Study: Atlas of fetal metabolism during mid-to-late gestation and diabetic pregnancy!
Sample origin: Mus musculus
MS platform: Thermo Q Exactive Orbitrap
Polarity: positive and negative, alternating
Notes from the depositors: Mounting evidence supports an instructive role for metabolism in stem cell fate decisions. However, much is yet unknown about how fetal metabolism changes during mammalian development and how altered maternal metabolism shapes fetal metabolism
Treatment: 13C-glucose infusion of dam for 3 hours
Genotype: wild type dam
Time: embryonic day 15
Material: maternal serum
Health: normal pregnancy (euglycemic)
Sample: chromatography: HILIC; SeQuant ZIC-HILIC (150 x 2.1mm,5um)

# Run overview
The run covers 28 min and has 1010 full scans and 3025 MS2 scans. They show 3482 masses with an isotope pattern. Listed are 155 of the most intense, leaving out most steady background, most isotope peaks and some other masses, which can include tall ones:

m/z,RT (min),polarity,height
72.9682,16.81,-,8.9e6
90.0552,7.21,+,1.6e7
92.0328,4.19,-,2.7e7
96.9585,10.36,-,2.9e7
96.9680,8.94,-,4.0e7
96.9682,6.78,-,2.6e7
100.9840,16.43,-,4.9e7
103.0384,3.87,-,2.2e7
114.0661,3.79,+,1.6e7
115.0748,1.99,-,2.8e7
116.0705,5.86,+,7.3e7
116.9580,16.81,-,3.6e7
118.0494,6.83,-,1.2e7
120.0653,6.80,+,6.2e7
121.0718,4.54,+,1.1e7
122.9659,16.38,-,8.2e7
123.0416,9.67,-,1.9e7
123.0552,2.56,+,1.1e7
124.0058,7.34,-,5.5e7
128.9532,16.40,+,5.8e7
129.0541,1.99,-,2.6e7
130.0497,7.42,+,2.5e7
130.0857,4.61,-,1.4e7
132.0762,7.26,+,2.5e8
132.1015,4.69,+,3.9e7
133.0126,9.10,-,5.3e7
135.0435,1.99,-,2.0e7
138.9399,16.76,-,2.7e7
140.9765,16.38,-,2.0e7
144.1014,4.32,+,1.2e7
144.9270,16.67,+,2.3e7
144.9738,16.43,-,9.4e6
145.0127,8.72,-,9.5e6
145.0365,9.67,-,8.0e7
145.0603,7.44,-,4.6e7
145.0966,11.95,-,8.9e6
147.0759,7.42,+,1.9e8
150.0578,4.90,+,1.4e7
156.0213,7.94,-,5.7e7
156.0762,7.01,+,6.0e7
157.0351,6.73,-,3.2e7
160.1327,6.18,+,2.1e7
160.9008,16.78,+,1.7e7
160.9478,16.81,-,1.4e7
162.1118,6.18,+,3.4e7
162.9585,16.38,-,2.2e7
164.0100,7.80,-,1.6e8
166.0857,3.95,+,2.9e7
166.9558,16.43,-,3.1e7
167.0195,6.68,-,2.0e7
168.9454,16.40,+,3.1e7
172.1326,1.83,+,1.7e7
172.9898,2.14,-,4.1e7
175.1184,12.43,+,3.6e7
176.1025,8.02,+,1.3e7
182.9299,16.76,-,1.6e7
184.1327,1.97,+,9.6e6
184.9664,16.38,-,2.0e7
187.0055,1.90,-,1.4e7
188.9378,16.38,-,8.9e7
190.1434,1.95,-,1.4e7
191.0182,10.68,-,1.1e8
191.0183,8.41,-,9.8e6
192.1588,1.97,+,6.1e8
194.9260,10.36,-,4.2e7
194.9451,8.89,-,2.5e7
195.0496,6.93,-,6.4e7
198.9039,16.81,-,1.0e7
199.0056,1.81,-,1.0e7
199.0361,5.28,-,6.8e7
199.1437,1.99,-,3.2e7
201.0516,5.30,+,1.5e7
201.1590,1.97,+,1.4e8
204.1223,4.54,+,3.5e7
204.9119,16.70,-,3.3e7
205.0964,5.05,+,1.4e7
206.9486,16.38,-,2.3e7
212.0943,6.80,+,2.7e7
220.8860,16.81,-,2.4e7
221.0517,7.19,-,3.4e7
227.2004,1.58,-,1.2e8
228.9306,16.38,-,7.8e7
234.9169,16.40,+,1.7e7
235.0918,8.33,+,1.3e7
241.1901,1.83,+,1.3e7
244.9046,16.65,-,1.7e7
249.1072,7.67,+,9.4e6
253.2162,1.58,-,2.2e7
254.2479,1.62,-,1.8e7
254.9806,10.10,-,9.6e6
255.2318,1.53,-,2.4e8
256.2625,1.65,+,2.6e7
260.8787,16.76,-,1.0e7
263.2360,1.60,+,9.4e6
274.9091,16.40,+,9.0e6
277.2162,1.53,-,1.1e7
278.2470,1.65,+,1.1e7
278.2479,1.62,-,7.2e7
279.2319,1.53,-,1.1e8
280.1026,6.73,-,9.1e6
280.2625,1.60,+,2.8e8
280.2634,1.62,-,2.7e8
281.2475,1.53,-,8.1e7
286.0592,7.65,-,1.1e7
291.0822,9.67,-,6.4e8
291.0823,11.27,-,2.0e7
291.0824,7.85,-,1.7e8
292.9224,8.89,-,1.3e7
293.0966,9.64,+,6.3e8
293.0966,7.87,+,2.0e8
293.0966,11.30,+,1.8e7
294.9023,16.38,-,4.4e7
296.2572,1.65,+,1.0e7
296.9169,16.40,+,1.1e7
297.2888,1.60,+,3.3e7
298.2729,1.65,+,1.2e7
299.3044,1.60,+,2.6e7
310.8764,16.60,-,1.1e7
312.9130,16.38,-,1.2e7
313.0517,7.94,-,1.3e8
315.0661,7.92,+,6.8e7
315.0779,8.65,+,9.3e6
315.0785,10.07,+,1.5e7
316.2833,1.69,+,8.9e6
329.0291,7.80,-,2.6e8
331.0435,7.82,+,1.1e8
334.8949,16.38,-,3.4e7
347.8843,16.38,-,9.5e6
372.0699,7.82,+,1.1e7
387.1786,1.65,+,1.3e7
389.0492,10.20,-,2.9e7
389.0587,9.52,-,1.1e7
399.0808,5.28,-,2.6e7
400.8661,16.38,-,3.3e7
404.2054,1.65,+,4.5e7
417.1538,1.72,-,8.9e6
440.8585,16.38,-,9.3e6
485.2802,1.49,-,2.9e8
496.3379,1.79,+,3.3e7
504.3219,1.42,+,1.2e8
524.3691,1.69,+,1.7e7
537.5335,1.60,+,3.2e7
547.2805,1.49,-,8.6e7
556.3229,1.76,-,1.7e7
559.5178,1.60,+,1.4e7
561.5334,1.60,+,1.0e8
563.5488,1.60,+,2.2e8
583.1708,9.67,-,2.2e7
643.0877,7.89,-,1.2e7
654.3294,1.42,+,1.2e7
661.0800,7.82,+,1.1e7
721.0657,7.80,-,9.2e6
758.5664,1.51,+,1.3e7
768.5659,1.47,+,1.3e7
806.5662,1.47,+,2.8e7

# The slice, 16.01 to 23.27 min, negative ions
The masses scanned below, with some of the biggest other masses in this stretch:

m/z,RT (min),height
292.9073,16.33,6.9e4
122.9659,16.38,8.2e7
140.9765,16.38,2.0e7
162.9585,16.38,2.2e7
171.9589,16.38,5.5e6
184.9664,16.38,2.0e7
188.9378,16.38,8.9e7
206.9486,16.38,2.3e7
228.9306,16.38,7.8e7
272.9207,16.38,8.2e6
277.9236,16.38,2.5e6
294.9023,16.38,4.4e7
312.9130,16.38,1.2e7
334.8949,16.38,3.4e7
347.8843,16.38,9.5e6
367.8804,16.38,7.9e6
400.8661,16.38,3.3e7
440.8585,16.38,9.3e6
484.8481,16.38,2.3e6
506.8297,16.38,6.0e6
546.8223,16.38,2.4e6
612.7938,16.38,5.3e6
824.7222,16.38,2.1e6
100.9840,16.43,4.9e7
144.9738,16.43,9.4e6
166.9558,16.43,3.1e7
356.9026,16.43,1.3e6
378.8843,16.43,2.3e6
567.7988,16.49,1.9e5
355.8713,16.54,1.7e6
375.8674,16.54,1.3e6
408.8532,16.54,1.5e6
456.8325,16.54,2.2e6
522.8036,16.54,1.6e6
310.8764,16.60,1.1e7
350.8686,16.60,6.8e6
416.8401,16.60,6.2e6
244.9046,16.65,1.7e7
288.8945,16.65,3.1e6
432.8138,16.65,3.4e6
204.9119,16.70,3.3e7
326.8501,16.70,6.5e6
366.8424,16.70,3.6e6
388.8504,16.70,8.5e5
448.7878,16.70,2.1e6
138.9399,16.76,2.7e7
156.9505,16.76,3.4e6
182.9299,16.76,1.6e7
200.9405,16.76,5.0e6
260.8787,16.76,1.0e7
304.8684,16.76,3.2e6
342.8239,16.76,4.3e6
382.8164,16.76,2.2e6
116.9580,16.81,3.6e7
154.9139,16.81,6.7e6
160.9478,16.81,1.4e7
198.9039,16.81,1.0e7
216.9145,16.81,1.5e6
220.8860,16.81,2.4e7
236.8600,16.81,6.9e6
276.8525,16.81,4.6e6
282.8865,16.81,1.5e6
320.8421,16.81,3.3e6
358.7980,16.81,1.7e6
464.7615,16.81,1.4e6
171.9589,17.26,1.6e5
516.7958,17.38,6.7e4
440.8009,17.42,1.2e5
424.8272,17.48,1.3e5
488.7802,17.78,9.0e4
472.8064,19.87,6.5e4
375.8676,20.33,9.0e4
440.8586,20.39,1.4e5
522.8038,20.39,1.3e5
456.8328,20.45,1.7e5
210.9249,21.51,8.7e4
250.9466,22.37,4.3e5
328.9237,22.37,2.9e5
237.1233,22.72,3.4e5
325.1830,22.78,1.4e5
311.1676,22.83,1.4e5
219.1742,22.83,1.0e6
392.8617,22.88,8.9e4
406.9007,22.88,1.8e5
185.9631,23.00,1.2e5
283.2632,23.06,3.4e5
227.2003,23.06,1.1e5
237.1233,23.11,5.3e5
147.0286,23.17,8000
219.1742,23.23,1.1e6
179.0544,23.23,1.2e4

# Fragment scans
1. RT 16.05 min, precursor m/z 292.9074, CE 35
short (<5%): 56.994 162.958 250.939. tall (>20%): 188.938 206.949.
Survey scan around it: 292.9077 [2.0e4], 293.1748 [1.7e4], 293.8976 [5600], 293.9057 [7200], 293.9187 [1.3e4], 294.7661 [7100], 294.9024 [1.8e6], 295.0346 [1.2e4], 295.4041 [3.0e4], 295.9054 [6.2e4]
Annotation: Reads as inorganic or metal-containing ion. Confidence 0.65.

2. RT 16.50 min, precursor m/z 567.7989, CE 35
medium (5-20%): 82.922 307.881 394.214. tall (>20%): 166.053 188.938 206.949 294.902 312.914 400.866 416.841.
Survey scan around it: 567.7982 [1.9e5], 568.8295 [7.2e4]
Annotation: Reads as inorganic or metal-containing ion. Confidence 0.65.

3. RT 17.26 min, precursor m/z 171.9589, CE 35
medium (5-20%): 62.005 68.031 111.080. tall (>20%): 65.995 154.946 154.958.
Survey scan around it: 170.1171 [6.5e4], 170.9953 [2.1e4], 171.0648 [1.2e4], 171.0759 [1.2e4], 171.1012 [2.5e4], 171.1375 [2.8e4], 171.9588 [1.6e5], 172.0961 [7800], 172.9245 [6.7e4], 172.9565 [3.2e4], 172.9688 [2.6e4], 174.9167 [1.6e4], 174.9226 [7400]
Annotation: Reads as inorganic or metal-containing ion. A better scan would help confirm this. Confidence 0.78.

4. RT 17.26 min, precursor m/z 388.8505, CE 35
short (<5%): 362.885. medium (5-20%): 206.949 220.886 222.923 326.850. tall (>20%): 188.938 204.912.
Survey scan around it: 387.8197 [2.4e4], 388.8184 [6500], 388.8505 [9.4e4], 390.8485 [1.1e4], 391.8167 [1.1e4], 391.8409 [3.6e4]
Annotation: Reads as inorganic or metal-containing ion. Confidence 0.80.

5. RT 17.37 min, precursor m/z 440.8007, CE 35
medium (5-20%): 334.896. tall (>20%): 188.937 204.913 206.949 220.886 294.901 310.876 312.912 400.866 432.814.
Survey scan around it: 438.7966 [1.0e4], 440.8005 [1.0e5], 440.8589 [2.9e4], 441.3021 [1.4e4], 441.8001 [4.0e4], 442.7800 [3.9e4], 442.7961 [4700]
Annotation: Reads as inorganic or metal-containing ion. Confidence 0.80.

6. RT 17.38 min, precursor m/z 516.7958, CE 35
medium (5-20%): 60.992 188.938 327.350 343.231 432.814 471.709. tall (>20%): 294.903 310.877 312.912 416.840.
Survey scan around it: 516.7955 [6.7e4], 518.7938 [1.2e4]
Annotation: Reads as inorganic or metal-containing ion. Confidence 0.80.

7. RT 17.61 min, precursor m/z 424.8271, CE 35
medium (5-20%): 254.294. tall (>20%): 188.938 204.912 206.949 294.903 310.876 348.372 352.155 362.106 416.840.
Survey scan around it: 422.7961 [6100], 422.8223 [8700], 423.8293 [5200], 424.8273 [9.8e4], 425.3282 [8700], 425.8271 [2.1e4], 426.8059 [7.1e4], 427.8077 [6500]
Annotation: Reads as inorganic or metal-containing ion. Confidence 0.80.

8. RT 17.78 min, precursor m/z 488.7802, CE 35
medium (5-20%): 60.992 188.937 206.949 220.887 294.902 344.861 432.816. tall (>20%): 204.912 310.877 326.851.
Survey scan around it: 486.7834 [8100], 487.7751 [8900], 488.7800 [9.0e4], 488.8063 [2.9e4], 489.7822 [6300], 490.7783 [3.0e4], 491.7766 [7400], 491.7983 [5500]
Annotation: Reads as inorganic or metal-containing ion. Confidence 0.80.

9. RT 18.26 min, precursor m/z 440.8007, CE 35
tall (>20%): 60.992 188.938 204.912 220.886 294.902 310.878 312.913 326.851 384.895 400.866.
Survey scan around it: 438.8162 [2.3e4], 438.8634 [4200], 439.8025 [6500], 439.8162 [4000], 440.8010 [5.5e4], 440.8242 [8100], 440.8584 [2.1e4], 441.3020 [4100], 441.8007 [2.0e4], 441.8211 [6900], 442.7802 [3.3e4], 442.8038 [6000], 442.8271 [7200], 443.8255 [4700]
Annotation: Reads as inorganic or metal-containing ion. Confidence 0.80.

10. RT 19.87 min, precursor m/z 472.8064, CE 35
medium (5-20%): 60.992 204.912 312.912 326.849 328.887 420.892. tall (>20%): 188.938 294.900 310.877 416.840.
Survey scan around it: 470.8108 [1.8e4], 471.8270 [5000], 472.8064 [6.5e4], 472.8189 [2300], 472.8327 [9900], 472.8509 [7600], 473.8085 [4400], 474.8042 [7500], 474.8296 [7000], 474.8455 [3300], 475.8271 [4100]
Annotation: Reads as inorganic or metal-containing ion. Confidence 0.80.

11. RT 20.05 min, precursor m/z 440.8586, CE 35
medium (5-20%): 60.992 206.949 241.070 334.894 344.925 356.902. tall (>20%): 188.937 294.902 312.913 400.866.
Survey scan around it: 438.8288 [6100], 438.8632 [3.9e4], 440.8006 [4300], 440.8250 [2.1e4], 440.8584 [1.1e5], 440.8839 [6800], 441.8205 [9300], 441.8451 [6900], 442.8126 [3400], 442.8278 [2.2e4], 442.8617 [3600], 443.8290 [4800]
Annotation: Reads as inorganic or metal-containing ion. Confidence 0.80.

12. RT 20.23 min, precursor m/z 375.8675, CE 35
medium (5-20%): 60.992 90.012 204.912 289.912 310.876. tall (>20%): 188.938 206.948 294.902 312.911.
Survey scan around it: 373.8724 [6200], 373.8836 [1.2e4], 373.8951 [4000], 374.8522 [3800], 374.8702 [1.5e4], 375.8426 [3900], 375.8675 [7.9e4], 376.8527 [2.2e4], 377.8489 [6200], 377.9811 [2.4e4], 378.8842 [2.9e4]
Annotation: Reads as inorganic or metal-containing ion. Confidence 0.80.

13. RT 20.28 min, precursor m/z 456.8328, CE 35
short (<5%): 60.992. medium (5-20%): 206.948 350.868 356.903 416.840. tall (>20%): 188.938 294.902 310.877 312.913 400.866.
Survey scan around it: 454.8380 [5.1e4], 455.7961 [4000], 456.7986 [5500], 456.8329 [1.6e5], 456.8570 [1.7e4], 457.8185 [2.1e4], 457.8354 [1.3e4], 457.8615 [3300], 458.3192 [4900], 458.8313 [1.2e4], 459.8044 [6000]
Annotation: Reads as inorganic or metal-containing ion. Confidence 0.80.

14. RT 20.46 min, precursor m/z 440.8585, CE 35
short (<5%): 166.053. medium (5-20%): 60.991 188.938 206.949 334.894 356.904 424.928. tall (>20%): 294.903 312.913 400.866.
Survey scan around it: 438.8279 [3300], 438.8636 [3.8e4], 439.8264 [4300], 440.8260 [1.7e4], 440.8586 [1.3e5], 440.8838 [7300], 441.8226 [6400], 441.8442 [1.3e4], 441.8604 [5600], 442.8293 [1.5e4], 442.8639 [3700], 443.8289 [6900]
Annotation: Reads as inorganic or metal-containing ion. Confidence 0.80.

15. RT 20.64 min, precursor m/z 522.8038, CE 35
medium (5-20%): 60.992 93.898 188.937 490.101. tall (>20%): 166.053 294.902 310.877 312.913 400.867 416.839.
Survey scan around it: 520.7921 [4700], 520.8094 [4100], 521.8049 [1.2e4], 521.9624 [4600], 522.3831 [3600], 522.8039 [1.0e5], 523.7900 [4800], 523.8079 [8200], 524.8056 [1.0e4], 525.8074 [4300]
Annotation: Reads as inorganic or metal-containing ion. Confidence 0.80.

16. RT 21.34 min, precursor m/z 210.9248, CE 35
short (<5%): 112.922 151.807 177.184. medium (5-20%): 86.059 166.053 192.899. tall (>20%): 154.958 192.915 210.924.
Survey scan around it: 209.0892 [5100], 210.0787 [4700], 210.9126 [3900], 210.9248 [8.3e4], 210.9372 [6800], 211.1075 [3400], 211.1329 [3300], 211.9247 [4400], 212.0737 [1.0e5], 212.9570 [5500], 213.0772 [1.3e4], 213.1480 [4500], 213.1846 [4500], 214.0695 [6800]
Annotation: Reads as inorganic or metal-containing ion. Confidence 0.80.

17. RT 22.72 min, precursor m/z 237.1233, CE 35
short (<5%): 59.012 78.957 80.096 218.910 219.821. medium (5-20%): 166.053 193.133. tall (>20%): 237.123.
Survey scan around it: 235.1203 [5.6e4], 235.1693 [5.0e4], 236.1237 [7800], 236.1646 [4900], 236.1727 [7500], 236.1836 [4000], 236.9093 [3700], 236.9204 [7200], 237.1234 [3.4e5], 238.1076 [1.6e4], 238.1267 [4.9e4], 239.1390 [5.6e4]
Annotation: Ion formula probably C12H17N2O3-. A better scan would help confirm this.

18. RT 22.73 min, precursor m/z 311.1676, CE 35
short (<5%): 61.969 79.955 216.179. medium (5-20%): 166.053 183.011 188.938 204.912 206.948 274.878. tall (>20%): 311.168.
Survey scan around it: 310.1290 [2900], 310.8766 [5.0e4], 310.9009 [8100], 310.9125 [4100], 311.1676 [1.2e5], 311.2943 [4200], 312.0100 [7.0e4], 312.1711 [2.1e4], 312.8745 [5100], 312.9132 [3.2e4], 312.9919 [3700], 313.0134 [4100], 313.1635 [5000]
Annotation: C17H27O3S-; most likely C17H28O3S as [M-H]-. No structure assigned.

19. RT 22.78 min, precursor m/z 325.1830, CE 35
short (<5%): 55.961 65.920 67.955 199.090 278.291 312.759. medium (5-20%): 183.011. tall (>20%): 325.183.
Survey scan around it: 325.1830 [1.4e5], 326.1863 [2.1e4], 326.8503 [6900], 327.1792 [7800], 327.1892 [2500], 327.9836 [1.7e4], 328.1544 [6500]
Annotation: Ion formula probably C18H29O3S-.

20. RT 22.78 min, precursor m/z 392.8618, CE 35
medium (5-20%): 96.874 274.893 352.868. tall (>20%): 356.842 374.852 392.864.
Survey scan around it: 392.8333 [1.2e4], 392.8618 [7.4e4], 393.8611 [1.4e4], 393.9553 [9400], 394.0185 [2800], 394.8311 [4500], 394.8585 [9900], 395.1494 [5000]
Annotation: Mass differences fit H2O to 374.852, 2 H2O to 356.842.

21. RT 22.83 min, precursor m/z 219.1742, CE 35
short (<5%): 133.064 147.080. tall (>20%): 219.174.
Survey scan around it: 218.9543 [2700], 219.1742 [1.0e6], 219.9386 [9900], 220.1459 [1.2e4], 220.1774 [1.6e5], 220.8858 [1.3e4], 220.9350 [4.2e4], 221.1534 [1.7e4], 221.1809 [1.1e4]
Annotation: Ion formula probably C15H23O-.

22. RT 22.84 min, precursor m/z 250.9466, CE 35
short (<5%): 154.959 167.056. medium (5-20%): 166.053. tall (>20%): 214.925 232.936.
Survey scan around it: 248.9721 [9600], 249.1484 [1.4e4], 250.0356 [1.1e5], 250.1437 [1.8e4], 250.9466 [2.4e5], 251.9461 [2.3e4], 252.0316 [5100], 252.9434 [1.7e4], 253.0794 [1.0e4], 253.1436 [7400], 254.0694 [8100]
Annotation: Reads as inorganic or metal-containing ion. Confidence 0.80.

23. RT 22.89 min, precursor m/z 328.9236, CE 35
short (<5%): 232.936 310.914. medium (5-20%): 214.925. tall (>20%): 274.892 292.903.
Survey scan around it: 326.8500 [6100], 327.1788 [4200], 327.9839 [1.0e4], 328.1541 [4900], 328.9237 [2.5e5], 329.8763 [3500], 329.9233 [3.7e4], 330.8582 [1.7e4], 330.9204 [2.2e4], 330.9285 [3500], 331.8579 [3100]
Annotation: Reads as inorganic or metal-containing ion. Confidence 0.80.

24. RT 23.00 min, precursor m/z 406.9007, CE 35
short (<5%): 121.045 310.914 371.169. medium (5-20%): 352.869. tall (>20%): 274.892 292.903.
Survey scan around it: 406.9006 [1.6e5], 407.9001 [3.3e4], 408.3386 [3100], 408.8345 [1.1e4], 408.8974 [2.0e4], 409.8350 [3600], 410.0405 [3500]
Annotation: Reads as inorganic or metal-containing ion. Confidence 0.80.

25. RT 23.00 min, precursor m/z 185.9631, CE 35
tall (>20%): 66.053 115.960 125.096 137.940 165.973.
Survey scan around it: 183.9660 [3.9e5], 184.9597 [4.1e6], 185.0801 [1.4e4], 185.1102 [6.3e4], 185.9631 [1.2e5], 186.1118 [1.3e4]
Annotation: Reads as inorganic or metal-containing ion. A better scan would help confirm this. Confidence 0.78.

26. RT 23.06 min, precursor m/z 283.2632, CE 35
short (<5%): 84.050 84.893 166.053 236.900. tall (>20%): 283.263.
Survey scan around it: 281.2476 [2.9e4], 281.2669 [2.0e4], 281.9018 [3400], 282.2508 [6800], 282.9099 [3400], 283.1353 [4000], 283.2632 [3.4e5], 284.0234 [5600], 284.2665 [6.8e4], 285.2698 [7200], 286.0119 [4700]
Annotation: Composition C18H35O2-; not identified further.

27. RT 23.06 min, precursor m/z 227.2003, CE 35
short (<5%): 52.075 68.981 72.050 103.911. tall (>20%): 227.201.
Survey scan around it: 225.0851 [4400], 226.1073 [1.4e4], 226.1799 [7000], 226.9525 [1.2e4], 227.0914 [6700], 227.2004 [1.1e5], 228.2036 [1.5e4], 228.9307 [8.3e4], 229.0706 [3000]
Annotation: Ion formula probably C14H27O2-.

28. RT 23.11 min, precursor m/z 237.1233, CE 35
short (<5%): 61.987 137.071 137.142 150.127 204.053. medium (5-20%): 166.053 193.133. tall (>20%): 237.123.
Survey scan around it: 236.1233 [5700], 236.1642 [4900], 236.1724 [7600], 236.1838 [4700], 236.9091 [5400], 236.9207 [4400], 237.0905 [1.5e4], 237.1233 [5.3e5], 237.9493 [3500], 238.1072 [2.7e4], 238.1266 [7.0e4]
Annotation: Ion formula probably C12H17N2O3-.

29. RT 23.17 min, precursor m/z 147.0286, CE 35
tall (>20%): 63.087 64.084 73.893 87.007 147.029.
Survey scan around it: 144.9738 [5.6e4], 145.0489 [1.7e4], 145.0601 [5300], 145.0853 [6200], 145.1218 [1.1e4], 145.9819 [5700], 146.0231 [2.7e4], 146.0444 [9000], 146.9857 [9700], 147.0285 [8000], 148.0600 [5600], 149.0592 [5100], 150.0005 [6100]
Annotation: Ion formula probably C5H7O5-. A better scan would help confirm this. The spectrum may be mixed.

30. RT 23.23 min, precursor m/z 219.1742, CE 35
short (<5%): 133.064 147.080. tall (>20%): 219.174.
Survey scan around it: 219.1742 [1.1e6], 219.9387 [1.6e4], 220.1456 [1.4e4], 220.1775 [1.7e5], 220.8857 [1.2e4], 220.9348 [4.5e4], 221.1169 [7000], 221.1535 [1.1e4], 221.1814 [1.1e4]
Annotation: Ion formula probably C15H23O-.

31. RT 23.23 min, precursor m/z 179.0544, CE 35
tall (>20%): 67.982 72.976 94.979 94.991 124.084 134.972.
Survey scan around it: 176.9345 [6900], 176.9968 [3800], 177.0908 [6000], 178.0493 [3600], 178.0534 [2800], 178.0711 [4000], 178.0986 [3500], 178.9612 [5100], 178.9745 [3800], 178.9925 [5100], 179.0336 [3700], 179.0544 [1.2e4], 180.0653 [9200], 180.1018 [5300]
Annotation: Ion formula probably C6H11O6-. A better scan would help confirm this. Much of the strong signal is not assigned to this ion. The spectrum may be mixed.

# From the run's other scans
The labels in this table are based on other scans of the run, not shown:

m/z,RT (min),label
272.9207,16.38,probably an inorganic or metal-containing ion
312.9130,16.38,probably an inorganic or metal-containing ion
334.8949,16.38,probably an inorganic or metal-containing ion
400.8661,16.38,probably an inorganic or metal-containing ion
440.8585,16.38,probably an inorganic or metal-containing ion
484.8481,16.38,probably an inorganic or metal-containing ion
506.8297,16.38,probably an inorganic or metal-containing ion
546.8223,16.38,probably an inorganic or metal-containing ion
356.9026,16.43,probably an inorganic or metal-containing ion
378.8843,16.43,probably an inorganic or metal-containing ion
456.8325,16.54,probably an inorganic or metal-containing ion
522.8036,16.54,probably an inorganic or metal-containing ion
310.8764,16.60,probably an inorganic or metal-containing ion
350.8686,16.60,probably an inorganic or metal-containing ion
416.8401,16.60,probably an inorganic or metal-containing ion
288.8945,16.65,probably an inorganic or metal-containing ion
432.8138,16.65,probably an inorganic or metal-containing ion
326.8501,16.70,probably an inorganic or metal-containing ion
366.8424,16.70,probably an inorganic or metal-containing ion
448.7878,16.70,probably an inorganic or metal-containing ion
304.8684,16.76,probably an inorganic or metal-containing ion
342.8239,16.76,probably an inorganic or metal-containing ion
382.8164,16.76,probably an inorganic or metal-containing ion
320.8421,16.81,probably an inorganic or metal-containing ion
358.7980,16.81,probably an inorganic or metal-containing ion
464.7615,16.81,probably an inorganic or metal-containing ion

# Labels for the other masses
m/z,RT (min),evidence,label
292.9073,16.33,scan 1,probably an inorganic or metal-containing ion
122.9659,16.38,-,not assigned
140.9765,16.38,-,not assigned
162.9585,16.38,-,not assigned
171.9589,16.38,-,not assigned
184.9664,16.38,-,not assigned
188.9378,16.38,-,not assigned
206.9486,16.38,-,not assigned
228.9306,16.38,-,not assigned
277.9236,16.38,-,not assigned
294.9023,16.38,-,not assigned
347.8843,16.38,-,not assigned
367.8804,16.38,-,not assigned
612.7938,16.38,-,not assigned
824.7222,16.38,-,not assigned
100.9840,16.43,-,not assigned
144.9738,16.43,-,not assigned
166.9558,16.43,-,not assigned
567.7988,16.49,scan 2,probably an inorganic or metal-containing ion
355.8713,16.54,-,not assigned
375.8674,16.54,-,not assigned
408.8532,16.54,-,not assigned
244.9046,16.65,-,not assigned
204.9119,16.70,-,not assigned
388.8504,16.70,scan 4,probably an inorganic or metal-containing ion
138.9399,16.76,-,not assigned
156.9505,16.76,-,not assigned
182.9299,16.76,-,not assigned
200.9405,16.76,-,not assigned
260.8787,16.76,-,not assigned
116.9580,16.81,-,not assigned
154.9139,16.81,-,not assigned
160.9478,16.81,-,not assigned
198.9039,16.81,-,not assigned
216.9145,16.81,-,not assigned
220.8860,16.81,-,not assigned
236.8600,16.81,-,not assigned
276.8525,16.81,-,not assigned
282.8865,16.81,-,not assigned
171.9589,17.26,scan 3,probably an inorganic or metal-containing ion
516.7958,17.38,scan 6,probably an inorganic or metal-containing ion
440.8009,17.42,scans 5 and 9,probably an inorganic or metal-containing ion
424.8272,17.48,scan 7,probably an inorganic or metal-containing ion
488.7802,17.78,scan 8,probably an inorganic or metal-containing ion
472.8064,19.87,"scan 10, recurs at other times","probably an inorganic or metal-containing ion (perhaps background, or a peak's tail)"
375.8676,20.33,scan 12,probably an inorganic or metal-containing ion
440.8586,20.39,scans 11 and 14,probably an inorganic or metal-containing ion
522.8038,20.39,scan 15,probably an inorganic or metal-containing ion
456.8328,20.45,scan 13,probably an inorganic or metal-containing ion
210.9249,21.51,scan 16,probably an inorganic or metal-containing ion
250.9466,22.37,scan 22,probably an inorganic or metal-containing ion
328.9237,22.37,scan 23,probably an inorganic or metal-containing ion
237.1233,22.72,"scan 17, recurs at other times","tentatively C12H17N2O3- (perhaps background, or a peak's tail)"
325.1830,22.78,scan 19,tentatively C18H29O3S-
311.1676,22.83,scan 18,probably C17H28O3S [M-H]-
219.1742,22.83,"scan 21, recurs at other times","tentatively C15H23O- (perhaps background, or a peak's tail)"
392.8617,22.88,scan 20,not assigned
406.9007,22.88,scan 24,probably an inorganic or metal-containing ion
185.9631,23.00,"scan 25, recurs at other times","probably an inorganic or metal-containing ion (perhaps background, or a peak's tail)"
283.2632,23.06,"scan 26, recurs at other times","probably C18H35O2- (perhaps background, or a peak's tail)"
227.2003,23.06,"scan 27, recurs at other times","tentatively C14H27O2- (perhaps background, or a peak's tail)"
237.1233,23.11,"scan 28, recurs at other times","tentatively C12H17N2O3- (perhaps background, or a peak's tail)"
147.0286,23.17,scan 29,tentatively C5H7O5- (the spectrum may be mixed)
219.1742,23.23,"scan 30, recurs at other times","tentatively C15H23O- (perhaps background, or a peak's tail)"
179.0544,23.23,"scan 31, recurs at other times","tentatively C6H11O6- (the spectrum may be mixed) (perhaps background, or a peak's tail)"